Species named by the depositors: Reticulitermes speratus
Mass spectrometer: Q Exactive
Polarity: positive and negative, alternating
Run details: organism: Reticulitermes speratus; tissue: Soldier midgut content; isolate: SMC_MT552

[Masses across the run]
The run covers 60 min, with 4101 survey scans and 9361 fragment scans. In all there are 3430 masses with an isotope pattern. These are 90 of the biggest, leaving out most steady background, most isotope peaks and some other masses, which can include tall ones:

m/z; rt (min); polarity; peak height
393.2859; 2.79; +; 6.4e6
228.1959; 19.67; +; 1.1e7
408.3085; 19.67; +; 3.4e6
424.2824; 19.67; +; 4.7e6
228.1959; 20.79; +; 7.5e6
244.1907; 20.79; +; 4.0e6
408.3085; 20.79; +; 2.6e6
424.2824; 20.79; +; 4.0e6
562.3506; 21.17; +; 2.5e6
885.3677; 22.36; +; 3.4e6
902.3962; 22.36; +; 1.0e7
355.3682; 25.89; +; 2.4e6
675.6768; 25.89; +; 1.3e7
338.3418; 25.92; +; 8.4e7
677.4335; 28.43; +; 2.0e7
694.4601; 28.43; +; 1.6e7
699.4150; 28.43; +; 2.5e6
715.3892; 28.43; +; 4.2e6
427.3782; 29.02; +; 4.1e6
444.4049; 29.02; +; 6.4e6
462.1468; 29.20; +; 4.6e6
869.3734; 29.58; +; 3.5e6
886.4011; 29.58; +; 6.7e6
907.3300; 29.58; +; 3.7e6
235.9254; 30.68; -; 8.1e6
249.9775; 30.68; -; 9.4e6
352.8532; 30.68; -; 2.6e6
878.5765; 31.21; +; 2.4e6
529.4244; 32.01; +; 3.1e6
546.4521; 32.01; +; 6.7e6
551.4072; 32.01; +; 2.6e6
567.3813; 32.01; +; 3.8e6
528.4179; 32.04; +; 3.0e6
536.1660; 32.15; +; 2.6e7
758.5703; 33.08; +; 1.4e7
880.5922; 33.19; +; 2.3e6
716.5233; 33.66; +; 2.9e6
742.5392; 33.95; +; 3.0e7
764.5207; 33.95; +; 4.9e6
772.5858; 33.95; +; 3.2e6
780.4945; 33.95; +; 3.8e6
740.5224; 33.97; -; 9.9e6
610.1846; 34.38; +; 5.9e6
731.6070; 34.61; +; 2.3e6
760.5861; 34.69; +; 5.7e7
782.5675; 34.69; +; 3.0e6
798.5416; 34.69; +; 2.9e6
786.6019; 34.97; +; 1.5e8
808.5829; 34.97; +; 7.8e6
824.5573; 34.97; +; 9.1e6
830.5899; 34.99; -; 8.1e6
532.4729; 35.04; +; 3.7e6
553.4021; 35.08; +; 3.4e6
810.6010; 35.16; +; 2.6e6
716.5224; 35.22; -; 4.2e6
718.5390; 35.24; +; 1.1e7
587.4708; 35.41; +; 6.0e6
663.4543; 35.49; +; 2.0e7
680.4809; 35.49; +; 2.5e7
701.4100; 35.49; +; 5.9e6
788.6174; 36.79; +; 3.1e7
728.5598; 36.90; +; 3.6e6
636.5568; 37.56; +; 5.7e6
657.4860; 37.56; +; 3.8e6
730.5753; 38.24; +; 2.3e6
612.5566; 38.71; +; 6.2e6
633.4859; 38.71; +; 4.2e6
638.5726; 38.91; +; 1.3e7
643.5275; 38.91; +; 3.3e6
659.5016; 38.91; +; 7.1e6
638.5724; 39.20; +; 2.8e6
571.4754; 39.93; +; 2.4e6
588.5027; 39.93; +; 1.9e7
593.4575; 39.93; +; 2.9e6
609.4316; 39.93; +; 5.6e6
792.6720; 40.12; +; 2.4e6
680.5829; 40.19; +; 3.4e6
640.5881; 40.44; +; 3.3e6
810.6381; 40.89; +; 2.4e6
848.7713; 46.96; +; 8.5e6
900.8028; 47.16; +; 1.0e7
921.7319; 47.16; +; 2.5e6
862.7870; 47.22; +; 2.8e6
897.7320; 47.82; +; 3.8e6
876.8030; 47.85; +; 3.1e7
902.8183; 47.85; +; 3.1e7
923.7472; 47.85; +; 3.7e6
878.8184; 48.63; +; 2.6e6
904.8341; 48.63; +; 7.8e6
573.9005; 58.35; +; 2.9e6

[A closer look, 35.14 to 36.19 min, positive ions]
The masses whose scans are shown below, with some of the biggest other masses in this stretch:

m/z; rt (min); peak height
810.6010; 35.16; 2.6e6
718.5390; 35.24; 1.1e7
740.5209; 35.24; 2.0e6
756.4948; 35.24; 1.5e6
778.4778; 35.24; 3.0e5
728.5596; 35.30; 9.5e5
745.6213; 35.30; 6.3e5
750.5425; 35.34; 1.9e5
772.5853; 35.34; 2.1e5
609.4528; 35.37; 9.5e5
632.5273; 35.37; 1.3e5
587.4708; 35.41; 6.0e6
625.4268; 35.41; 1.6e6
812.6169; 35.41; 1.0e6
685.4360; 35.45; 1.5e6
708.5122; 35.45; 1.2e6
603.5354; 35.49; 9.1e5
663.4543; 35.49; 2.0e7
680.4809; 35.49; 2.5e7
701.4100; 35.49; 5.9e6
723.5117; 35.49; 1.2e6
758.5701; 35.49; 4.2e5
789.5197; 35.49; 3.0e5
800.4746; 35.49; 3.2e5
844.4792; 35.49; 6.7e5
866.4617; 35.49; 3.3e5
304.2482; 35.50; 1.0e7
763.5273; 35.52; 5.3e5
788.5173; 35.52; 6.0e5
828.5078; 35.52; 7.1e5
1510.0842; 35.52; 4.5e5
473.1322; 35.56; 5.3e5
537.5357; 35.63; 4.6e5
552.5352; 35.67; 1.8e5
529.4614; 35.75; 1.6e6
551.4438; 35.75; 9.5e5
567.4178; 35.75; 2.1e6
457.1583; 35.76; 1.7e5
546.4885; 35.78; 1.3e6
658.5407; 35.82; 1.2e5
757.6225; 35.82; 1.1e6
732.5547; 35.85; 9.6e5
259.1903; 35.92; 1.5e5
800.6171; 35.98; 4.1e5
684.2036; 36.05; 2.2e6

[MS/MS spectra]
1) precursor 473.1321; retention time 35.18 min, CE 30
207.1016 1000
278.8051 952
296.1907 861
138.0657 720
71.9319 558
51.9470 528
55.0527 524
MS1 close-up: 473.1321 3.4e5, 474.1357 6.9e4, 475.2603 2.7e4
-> Composition C21H26KN2O8+; not identified further. This ion alone may not settle the call.

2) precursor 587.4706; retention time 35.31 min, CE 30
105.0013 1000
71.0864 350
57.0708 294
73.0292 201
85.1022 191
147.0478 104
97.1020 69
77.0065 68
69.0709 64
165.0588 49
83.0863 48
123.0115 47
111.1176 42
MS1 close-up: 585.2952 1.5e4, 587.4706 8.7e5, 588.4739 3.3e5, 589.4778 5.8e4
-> Tentative composition C34H67O5S+.
Chance of each structure for C34H66O5S [M+H]+:
- CCCCCCCCCCCCCCOC(=O)CC[S+]([O-])CCC(=O)OCCCCCCCCCCCCCC (in silico) (0.15)
- not listed (0.85)
Peak formulas, by exact mass:
- m/z 165.0588 C6H13O3S+
- m/z 147.0478 C6H11O2S+
- m/z 123.0115 C3H7O3S+
- m/z 111.1176 C8H15+
- m/z 105.0013 C3H5O2S+
- m/z 97.1020 C7H13+
- m/z 85.1022 C6H13+
- m/z 83.0863 C6H11+
- m/z 77.0065 C2H5OS+
- m/z 73.0292 C3H5O2+
- m/z 71.0864 C5H11+
- m/z 69.0709 C5H9+
- m/z 57.0708 C4H9+

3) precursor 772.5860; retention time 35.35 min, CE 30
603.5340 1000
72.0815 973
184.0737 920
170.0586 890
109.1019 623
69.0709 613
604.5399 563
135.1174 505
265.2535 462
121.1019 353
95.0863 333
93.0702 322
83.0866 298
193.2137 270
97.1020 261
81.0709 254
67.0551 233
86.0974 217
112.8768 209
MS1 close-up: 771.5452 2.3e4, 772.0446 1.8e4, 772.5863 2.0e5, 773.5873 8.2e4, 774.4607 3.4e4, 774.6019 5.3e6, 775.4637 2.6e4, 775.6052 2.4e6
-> Composition C43H83NO8P+; not identified further. Likely class: Glycerophospholipids.
Peak formulas, by exact mass:
- m/z 265.2535 C18H33O+
- m/z 184.0737 C5H15NO4P+
- m/z 170.0586 C4H13NO4P+
- m/z 135.1174 C10H15+
- m/z 121.1019 C9H13+
- m/z 109.1019 C8H13+
- m/z 97.1020 C7H13+
- m/z 95.0863 C7H11+
- m/z 93.0702 C7H9+
- m/z 86.0974 C5H12N+
- m/z 83.0866 C6H11+
- m/z 81.0709 C6H9+
- m/z 72.0815 C4H10N+
- m/z 69.0709 C5H9+
- m/z 67.0551 C5H7+

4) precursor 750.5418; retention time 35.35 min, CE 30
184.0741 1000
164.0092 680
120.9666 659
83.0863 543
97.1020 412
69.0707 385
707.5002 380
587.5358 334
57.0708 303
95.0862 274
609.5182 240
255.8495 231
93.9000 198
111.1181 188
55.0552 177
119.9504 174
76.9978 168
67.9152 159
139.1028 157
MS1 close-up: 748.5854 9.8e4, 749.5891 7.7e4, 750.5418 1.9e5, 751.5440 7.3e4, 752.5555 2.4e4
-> Tentative composition C43H77NO7P+. A better scan would help confirm this.
Peak formulas, by exact mass:
- m/z 184.0741 C5H15NO4P+
- m/z 111.1181 C8H15+
- m/z 97.1020 C7H13+
- m/z 95.0862 C7H11+
- m/z 83.0863 C6H11+
- m/z 69.0707 C5H9+
- m/z 57.0708 C4H9+
- m/z 55.0552 C4H7+

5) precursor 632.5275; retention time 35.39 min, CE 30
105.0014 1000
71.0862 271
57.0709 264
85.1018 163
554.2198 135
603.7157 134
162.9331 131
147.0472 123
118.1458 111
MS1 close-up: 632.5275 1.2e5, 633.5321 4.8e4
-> Unassigned.

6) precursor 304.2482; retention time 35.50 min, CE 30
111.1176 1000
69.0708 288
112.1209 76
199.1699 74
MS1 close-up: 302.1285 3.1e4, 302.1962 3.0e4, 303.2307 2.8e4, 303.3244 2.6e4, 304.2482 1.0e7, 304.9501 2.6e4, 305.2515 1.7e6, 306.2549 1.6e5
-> Likely 2,2,4-Trimethyl-1,3-pentadienol diisobutyrate, CC(C)C(=O)OCC(C)(C)C(OC(=O)C(C)C)C(C)C (C16H30O4, [M+NH4]+). Likely class: Carboxylic acids and derivatives.
Chance of each structure for C16H30O4 [M+NH4]+:
- 2,2,4-Trimethyl-1,3-pentadienol diisobutyrate, CC(C)C(=O)OCC(C)(C)C(OC(=O)C(C)C)C(C)C (0.87)
- (3-butanoyloxy-2,2,4-trimethylpentyl) butanoate, CCCC(=O)OCC(C)(C)C(OC(=O)CCC)C(C)C (0.04)
- not listed (0.09)
Peak formulas, by exact mass:
- m/z 199.1699 C12H23O2+ (C4H11NO2 lost)
- m/z 111.1176 C8H15+ (C8H19NO4 lost)
- m/z 69.0708 C5H9+

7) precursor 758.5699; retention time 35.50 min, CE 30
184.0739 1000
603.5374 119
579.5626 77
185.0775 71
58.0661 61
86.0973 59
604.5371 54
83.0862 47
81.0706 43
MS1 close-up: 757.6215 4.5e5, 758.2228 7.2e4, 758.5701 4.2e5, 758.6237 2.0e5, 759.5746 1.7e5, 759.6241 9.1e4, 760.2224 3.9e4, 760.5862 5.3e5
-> PC 34:2, C42H80NO8P, [M+H]+; phosphatidylcholine by its class-specific fragments. Sum composition; the individual chains are not resolved.
Peak formulas, by exact mass:
- m/z 603.5374 C39H71O4+ (C3H10NO4P lost)
- m/z 184.0739 C5H15NO4P+
- m/z 86.0973 C5H12N+
- m/z 83.0862 C6H11+
- m/z 81.0706 C6H9+
- m/z 58.0661 C3H8N+

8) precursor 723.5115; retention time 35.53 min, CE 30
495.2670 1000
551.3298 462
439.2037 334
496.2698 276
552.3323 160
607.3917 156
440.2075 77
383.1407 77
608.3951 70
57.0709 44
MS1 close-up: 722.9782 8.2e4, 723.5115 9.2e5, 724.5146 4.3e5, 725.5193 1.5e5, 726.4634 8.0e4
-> Tentative formulas, best first: C45H72O5P+, score 0.39.

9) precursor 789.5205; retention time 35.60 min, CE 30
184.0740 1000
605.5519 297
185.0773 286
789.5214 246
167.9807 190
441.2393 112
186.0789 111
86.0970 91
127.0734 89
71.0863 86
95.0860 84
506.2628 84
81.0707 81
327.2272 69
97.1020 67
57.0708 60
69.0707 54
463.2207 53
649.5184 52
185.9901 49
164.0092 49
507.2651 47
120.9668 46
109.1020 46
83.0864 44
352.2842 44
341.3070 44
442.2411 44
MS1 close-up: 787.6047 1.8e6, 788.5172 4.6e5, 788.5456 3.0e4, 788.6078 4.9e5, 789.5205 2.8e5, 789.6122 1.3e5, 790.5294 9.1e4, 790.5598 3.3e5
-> Unknown.

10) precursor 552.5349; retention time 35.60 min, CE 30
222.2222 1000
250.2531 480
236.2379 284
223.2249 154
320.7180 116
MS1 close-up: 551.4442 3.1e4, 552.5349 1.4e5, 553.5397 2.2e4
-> Tentatively the lipid Cer 35:1;O2 (C35H69NO3, [M+H]+).
Peak formulas, by exact mass:
- m/z 250.2531 C17H32N+
- m/z 236.2379 C16H30N+
- m/z 222.2222 C15H28N+

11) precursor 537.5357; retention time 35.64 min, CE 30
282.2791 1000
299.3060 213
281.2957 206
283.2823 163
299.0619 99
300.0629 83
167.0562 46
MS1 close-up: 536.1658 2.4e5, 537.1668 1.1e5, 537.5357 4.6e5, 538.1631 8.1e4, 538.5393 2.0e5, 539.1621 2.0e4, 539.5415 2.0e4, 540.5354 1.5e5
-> Likely formula C34H68N2O2 ([M+H]+, ion C34H69N2O2+). This spectrum alone may not be enough to confirm it.
Chance of each structure for C34H68N2O2 [M+H]+:
- N-[2-(hexadecanoylamino)ethyl]hexadecanamide, CCCCCCCCCCCCCCCC(=O)NCCNC(=O)CCCCCCCCCCCCCCC (0.48)
- not listed (0.52)
Peak formulas, by exact mass:
- m/z 299.3060 C18H39N2O+
- m/z 282.2791 C18H36NO+
- m/z 281.2957 C18H37N2+

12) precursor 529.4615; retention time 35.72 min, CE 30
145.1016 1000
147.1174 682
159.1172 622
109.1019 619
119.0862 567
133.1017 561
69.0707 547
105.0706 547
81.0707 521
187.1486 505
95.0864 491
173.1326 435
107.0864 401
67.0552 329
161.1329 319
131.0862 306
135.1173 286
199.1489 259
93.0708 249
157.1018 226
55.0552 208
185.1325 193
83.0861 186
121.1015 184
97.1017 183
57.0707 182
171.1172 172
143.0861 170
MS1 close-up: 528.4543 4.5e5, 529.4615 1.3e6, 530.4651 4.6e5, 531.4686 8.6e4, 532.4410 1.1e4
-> Tentative formulas, best first: C35H61O3+, score 0.84. The first would be C35H60O3 as [M+H]+. Under C35H61O3+: assigned product ions: 199.1489 C15H19+, 187.1486 C14H19+, 185.1325 C14H17+, 173.1326 C13H17+, 171.1172 C13H15+, 161.1329 C12H17+, 159.1172 C12H15+, 157.1018 C12H13+, 147.1174 C11H15+, 145.1016 C11H13+, 143.0861 C11H11+, 135.1173 C10H15+, 133.1017 C10H13+, 131.0862 C10H11+, 121.1015 C9H13+, 119.0862 C9H11+, 109.1019 C8H13+, 107.0864 C8H11+, 105.0706 C8H9+, 97.1017 C7H13+, 95.0864 C7H11+, 93.0708 C7H9+, 83.0861 C6H11+, 81.0707 C6H9+, 69.0707 C5H9+, 67.0552 C5H7+, 57.0707 C4H9+, 55.0552 C4H7+.

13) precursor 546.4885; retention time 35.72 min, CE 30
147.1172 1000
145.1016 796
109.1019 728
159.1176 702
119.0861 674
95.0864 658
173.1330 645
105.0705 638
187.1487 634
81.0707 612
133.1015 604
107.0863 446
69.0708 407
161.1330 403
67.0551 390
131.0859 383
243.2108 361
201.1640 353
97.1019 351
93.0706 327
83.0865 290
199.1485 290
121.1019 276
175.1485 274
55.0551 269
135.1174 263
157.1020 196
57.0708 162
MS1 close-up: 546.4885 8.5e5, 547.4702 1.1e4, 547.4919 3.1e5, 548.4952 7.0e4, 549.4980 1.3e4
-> Tentative formulas, best first: C35H64NO3+, score 0.80. Under C35H64NO3+: assigned product ions: 243.2108 C18H27+, 201.1640 C15H21+, 199.1485 C15H19+, 187.1487 C14H19+, 175.1485 C13H19+, 173.1330 C13H17+, 161.1330 C12H17+, 159.1176 C12H15+, 157.1020 C12H13+, 147.1172 C11H15+, 145.1016 C11H13+, 135.1174 C10H15+, 133.1015 C10H13+, 131.0859 C10H11+, 121.1019 C9H13+, 119.0861 C9H11+, 109.1019 C8H13+, 107.0863 C8H11+, 105.0705 C8H9+, 97.1019 C7H13+, 95.0864 C7H11+, 93.0706 C7H9+, 83.0865 C6H11+, 81.0707 C6H9+, 69.0708 C5H9+, 67.0551 C5H7+, 57.0708 C4H9+, 55.0551 C4H7+.

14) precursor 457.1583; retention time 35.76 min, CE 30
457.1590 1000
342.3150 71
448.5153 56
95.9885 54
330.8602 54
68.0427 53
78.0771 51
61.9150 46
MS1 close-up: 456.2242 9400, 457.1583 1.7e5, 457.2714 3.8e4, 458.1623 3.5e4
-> Tentative composition C21H26N2NaO8+. This ion alone may not settle the call.

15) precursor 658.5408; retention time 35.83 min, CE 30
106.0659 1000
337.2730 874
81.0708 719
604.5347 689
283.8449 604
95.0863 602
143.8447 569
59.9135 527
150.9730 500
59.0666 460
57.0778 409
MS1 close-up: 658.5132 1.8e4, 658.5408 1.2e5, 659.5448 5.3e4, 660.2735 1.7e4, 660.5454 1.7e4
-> Tentative composition C41H72NO5+.

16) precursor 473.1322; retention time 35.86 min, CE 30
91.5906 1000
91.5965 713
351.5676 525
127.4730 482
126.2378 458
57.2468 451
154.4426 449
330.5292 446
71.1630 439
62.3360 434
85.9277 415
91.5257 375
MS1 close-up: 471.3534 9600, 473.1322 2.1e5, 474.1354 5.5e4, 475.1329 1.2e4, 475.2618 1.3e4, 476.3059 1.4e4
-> Composition C21H26KN2O8+; not identified further. This ion alone may not settle the call. Much of the strong signal is not assigned to this ion.

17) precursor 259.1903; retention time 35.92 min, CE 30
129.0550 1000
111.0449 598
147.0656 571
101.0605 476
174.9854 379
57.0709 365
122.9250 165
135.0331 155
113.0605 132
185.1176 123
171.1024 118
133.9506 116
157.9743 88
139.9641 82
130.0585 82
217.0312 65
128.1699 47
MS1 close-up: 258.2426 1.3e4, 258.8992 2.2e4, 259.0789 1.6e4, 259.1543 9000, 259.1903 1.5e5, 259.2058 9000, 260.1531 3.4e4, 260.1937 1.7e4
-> Tentatively dibutyladipate, CCCCOC(=O)CCCCC(=O)OCCCC (C14H26O4, [M+H]+). Likely class: Fatty Acyls.
Chance of each structure for C14H26O4 [M+H]+:
- dibutyladipate, CCCCOC(=O)CCCCC(=O)OCCCC (0.55)
- Diisobutyl adipate, CC(C)COC(=O)CCCCC(=O)OCC(C)C (0.19)
- not listed (0.26)
Peak formulas, by exact mass:
- m/z 185.1176 C10H17O3+ (C4H10O lost)
- m/z 171.1024 C9H15O3+ (C5H12O lost)
- m/z 147.0656 C6H11O4+ (C8H16 lost)
- m/z 129.0550 C6H9O3+ (C8H18O lost)
- m/z 113.0605 C6H9O2+ (C8H18O2 lost)
- m/z 111.0449 C6H7O2+
- m/z 101.0605 C5H9O2+ (C9H18O2 lost)
- m/z 57.0709 C4H9+

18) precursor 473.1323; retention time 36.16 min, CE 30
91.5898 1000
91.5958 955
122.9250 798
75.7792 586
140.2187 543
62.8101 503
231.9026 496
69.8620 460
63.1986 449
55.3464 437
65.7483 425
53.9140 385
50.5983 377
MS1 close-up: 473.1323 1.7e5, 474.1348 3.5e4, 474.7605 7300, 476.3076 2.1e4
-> Composition C21H26KN2O8+; not identified further. This ion alone may not settle the call. Much of the strong signal is not assigned to this ion.

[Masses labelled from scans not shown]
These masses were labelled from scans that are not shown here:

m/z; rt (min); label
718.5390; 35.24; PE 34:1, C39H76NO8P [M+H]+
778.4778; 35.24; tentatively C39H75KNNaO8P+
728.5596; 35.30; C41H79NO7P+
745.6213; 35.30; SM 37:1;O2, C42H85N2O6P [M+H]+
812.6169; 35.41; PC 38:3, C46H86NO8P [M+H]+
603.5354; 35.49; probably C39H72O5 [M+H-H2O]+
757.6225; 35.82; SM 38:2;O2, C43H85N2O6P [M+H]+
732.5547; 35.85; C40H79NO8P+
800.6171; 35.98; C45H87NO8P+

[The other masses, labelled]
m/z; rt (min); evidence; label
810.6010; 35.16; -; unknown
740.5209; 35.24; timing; probably [M+Na]+ of the molecule that gives 718.5390 (PE 34:1)
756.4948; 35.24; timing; probably [M+K]+ of the molecule that gives 718.5390 (PE 34:1)
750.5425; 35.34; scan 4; tentatively C43H77NO7P+
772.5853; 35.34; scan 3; C43H83NO8P+
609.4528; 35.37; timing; probably [M+Na]+ of the molecule that gives 587.4708 (tentatively C34H66O5S)
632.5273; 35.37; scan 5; unknown
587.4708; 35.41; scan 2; tentatively C34H67O5S+, which with 609.4528 and 625.4268 fits [M+H]+ of C34H66O5S
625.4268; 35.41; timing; probably [M+K]+ of the molecule that gives 587.4708 (tentatively C34H66O5S)
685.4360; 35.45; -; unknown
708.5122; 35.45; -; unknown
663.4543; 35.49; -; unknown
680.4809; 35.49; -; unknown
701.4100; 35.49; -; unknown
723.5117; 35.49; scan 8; unknown
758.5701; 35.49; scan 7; PC 34:2, C42H80NO8P [M+H]+
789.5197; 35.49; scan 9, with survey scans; probably an isotope peak of 788.5173
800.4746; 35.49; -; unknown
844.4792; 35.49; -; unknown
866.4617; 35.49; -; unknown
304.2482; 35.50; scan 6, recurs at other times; likely 2,2,4-Trimethyl-1,3-pentadienol diisobutyrate, C16H30O4 [M+NH4]+, usually a lab contaminant (perhaps background, or a peak's tail)
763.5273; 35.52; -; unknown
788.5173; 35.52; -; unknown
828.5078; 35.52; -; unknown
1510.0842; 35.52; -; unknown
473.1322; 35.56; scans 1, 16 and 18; probably C21H26KN2O8+
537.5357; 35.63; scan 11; probably C34H68N2O2 [M+H]+
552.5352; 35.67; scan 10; tentatively Cer 35:1;O2, C35H69NO3 [M+H]+
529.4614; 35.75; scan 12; unknown
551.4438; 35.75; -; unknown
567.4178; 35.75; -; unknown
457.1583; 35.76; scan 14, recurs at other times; tentatively C21H26N2NaO8+ (perhaps background, or a peak's tail)
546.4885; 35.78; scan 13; unknown
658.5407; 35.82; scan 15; tentatively C41H72NO5+
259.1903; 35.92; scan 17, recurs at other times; tentatively dibutyladipate, C14H26O4 [M+H]+, usually a lab contaminant (perhaps background, or a peak's tail)
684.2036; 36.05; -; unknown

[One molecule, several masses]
- At 35.24 min, 3 masses probably come from one molecule, PE 34:1 (C39H76NO8P): 718.5390 [M+H]+, 740.5209 [M+Na]+ and 756.4948 [M+K]+.
- At 35.41 min, 3 masses probably come from one molecule, C34H66O5S: 587.4708 [M+H]+, 609.4528 [M+Na]+ and 625.4268 [M+K]+.